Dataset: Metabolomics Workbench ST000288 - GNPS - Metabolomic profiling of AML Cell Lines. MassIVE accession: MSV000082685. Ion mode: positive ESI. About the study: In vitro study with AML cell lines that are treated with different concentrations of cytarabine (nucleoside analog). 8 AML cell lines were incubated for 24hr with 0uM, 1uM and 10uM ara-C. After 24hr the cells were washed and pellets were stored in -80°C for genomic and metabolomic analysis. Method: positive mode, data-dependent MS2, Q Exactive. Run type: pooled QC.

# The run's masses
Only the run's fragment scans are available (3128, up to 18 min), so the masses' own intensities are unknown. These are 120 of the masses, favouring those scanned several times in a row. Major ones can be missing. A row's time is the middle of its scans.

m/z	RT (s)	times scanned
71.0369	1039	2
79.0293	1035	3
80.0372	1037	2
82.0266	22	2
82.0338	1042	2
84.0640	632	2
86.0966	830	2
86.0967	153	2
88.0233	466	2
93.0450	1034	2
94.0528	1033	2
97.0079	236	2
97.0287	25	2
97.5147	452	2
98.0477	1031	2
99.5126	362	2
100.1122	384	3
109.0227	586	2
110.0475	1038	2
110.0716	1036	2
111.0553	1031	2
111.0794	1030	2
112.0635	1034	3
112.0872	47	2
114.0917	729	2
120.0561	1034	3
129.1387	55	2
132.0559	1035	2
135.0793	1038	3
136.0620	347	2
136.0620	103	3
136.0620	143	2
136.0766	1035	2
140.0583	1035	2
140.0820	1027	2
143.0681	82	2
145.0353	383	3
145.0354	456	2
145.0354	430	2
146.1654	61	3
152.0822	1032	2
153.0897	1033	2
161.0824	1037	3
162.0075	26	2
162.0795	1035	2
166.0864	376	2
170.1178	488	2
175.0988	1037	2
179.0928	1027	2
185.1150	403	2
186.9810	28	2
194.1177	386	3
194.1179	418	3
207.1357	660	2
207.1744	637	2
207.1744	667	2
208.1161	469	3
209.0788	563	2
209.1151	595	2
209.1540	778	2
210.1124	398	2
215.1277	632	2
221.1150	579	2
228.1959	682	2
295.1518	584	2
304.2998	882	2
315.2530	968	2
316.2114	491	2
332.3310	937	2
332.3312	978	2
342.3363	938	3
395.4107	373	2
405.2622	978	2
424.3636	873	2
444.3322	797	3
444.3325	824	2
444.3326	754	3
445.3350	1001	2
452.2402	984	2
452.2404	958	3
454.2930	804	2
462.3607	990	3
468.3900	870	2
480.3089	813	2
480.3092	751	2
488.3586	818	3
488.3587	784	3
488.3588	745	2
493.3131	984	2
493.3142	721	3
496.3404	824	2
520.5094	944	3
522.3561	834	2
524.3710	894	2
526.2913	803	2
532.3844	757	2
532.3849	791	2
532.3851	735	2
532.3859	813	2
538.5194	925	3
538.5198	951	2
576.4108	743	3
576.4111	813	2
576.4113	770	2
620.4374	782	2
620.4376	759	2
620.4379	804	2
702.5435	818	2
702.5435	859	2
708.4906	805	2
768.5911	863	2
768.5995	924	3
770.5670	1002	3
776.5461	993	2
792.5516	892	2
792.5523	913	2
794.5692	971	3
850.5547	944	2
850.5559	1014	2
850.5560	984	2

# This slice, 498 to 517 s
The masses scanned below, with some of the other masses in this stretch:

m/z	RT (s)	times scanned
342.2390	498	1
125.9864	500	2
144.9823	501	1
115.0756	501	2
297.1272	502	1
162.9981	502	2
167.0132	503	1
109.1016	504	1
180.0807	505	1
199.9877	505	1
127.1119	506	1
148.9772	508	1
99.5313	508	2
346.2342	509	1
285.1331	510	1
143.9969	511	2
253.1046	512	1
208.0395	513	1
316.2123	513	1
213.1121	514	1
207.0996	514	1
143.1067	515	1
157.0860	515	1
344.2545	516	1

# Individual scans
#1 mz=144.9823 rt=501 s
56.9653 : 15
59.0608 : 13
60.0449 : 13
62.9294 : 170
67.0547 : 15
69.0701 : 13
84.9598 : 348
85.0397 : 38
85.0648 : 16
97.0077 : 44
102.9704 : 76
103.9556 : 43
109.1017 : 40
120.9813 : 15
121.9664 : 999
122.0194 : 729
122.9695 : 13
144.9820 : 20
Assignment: Reads as inorganic or metal-containing ion.

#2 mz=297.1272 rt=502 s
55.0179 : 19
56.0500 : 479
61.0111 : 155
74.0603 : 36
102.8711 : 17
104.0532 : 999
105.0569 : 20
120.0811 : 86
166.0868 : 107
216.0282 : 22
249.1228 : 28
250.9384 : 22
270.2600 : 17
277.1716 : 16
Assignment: Putatively H-Met-Phe-OH (C14H20N2O3S, [M+H]+): CSCCC(N)C(=O)NC(Cc1ccccc1)C(=O)O. Class: Organic acids and derivatives > Carboxylic acids and derivatives.
Annotated peaks:
56.0500 = C3H6N+
61.0111 = C2H5S+
74.0603 = C3H8NO+
104.0532 = C4H10NS+ (*C(N)CCSC)
120.0811 = C8H10N+ phenylalanine immonium
166.0868 = C9H12NO2+ (*NC(Cc1ccccc1)C(=O)O)
249.1228 = C13H17N2O3+ (loss of CH4S)

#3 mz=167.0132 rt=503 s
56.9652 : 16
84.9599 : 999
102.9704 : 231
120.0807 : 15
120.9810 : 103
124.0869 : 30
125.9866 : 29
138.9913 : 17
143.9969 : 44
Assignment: Reads as inorganic or metal-containing ion.

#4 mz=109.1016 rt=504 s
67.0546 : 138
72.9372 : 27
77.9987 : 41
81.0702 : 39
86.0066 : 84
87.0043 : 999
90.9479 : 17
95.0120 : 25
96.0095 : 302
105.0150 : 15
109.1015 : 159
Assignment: Ion formula C8H13+; adduct and structure open. A better scan would help confirm this. Some main peaks are unassigned, so the spectrum may be mixed.

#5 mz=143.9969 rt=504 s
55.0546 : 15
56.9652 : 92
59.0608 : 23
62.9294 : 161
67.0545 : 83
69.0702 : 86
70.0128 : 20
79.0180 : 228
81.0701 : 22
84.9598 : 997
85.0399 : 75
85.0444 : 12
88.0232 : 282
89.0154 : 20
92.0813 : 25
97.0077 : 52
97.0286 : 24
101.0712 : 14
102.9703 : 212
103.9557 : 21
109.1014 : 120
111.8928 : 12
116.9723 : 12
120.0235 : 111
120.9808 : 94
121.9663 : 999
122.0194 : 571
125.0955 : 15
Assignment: Reads as inorganic or metal-containing ion.

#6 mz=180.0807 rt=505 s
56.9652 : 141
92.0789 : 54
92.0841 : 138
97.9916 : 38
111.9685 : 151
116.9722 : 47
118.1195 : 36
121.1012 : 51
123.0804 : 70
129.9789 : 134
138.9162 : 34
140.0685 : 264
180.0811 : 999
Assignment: Not annotated.

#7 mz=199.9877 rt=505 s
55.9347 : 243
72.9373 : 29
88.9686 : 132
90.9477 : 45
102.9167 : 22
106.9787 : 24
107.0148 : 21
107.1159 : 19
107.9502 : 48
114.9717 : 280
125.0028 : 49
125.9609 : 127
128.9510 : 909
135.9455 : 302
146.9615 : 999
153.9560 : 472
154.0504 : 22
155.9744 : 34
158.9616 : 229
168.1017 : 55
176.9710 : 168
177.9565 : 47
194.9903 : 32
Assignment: Reads as inorganic or metal-containing ion.

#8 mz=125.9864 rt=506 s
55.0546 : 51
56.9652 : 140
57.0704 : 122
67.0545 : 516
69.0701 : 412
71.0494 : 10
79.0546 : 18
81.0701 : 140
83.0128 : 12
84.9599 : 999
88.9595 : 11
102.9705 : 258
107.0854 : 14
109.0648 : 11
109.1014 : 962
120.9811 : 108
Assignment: Probably not a sample metabolite as such: calcium adduct ion, CaC3H4NO2+.

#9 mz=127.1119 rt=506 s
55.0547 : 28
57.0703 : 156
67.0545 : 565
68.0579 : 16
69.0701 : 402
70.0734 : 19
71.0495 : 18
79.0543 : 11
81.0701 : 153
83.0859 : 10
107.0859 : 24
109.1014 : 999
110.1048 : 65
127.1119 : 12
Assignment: Ion formula C8H15O+; adduct and structure open.
Candidates for C8H14O [M+H]+, with the chance of each:
sulcatone, CC(=O)CCC=C(C)C: 0.16
5-Octen-2-one, CCC=CCCC(C)=O: 0.05
5-Methyl-5-hepten-2-one, CC=C(C)CCC(C)=O: 0.05
not listed: 0.74
Annotated peaks:
57.0703 = C4H9+ (loss of C4H6O)
67.0545 = C5H7+ (loss of C3H8O)
69.0701 = C5H9+ (loss of C3H6O)
81.0701 = C6H9+ (loss of C2H6O)
109.1014 = C8H13+ (loss of H2O)
127.1119 = C8H15O+ (precursor)

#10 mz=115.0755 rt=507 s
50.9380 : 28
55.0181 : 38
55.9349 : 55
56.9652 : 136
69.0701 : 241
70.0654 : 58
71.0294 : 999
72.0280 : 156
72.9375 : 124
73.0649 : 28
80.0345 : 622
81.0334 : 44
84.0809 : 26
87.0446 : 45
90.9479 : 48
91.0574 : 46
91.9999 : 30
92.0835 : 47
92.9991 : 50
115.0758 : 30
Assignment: C6H11O2+; most likely C6H10O2 as [M+H]+. No structure assigned. Some main peaks are unassigned, so the spectrum may be mixed.

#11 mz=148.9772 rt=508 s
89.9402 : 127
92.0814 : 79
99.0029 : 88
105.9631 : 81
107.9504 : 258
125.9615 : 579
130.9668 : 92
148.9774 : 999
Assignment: Reads as inorganic or metal-containing ion.

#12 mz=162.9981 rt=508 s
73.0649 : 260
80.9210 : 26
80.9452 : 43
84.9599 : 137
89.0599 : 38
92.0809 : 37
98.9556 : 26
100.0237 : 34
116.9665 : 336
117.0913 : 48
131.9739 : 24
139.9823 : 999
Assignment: Reads as inorganic or metal-containing ion.

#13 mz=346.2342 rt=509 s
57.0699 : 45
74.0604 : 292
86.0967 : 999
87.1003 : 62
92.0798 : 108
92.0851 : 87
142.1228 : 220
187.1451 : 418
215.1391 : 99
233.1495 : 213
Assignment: C16H32N3O5+; most likely C16H31N3O5 as [M+H]+. No structure assigned. Class: Polypeptides.
Candidates for C16H31N3O5 [M+H]+, with the chance of each:
Thr-Ile-Ile, CCC(C)C(NC(=O)C(NC(=O)C(N)C(C)O)C(C)CC)C(=O)O: 0.13
Thr-Ile-Leu, CCC(C)C(NC(=O)C(N)C(C)O)C(=O)NC(CC(C)C)C(=O)O: 0.07
Thr-Leu-Ile, CCC(C)C(NC(=O)C(CC(C)C)NC(=O)C(N)C(C)O)C(=O)O: 0.05
not listed: 0.75
Annotated peaks:
57.0699 = C4H9+
74.0604 = C3H8NO+
86.0967 = C5H12N+
142.1228 = C8H16NO+
187.1451 = C9H19N2O2+
215.1391 = C10H19N2O3+
233.1495 = C10H21N2O4+

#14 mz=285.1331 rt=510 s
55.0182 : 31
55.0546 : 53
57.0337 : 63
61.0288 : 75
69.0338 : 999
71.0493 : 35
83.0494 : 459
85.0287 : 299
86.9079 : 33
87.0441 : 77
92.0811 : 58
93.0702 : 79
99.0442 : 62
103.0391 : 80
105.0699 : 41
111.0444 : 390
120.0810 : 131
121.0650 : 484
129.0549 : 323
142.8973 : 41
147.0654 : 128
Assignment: Candidate ion formulas, none certain: C14H21O6+ 0.76. If right, neutral C14H20O6, [M+H]+. Under C14H21O6+: fragments: 147.0654 C6H11O4+, 129.0549 C6H9O3+, 121.0650 C8H9O+, 111.0444 C6H7O2+, 105.0699 C8H9+, 103.0391 C4H7O3+, 99.0442 C5H7O2+, 93.0702 C7H9+, 87.0441 C4H7O2+, 85.0287 C4H5O2+, 83.0494 C5H7O+, 69.0338 C4H5O+, 61.0288 C2H5O2+, 57.0337 C3H5O+, 55.0546 C4H7+.

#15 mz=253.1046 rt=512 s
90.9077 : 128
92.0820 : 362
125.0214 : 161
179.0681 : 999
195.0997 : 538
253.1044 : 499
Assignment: Unassigned.

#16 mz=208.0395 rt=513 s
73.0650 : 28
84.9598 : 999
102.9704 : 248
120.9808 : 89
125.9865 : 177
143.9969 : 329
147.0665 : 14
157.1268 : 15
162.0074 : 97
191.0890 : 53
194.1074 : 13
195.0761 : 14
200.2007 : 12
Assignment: Probably not a sample metabolite as such: calcium adduct ion, CaC7H10N3O2+.

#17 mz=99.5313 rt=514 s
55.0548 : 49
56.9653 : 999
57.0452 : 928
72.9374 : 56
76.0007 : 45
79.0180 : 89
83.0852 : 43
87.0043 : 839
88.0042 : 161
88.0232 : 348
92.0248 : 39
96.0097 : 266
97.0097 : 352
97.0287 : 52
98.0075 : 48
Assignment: Unassigned.

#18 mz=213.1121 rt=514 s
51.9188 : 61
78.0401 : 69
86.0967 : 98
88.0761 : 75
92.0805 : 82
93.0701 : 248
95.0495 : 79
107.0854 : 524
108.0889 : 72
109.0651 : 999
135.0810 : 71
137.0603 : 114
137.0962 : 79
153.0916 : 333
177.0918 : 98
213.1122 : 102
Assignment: C11H17O4+; most likely C11H16O4 as [M+H]+. No structure assigned.
Annotated peaks:
93.0701 = C7H9+
95.0495 = C6H7O+
107.0854 = C8H11+
109.0651 = C7H9O+
135.0810 = C9H11O+ (loss of C2H6O3)
137.0603 = C8H9O2+ (loss of C3H8O2)
137.0962 = C9H13O+ (loss of C2H4O3)
153.0916 = C9H13O2+ (loss of C2H4O2)
177.0918 = C11H13O2+ (loss of 2 H2O)
213.1122 = C11H17O4+ (precursor)

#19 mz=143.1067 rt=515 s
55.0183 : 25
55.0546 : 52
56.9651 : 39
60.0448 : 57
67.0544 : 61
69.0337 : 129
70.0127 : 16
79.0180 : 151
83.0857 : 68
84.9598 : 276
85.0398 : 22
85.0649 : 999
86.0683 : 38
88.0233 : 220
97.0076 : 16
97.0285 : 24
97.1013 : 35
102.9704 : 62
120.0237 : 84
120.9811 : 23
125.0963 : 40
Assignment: Ion formula C8H15O2+; adduct and structure open.
Candidates for C8H14O2 [M+H]+, with the chance of each:
6-Methylheptan-2,4-dione, CC(=O)CC(=O)CC(C)C: 0.07
4-methylheptane-2,6-dione, CC(=O)CC(C)CC(C)=O: 0.04
not listed: 0.89
Annotated peaks:
55.0546 = C4H7+ (loss of C4H8O2)
67.0544 = C5H7+ (loss of C3H8O2)
69.0337 = C4H5O+ (loss of C4H10O)
83.0857 = C6H11+ (loss of C2H4O2)
85.0649 = C5H9O+ (loss of C3H6O)
125.0963 = C8H13O+ (loss of H2O)

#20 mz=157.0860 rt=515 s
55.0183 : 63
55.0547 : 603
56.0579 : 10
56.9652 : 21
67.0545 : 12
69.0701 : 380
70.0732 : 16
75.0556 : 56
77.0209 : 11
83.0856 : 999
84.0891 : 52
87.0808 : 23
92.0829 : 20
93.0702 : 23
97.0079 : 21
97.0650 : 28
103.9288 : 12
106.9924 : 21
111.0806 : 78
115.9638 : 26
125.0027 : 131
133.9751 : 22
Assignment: Ion formula C8H13O3+; adduct and structure open.
Annotated peaks:
55.0183 = C3H3O+
55.0547 = C4H7+
69.0701 = C5H9+ (loss of C3H4O3)
83.0856 = C6H11+ (loss of C2H2O3)
111.0806 = C7H11O+ (loss of CH2O2)

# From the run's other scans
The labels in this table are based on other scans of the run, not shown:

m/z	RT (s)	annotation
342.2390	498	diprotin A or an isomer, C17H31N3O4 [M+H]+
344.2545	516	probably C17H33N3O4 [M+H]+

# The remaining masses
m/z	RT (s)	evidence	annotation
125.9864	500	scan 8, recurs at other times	probably a calcium adduct ion (perhaps background, or a peak's tail)
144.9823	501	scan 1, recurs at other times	probably an inorganic or metal-containing ion (perhaps background, or a peak's tail)
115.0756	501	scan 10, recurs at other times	probably C6H10O2 [M+H]+ (the spectrum may be mixed) (perhaps background, or a peak's tail)
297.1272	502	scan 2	putatively H-Met-Phe-OH, C14H20N2O3S [M+H]+
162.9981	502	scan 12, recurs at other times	probably an inorganic or metal-containing ion (perhaps background, or a peak's tail)
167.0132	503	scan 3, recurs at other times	probably an inorganic or metal-containing ion (perhaps background, or a peak's tail)
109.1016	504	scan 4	probably C8H13+ (the spectrum may be mixed)
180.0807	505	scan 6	no label
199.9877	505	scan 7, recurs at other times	probably an inorganic or metal-containing ion (perhaps background, or a peak's tail)
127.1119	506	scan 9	C8H15O+
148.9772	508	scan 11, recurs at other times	probably an inorganic or metal-containing ion (perhaps background, or a peak's tail)
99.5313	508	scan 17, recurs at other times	no label (perhaps background, or a peak's tail)
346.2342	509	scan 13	probably C16H31N3O5 [M+H]+
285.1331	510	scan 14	no label
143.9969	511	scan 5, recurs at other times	probably an inorganic or metal-containing ion (perhaps background, or a peak's tail)
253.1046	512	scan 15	no label
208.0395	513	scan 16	probably a calcium adduct ion
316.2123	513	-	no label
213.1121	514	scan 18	probably C11H16O4 [M+H]+
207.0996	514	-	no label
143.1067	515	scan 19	C8H15O2+
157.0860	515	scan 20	C8H13O3+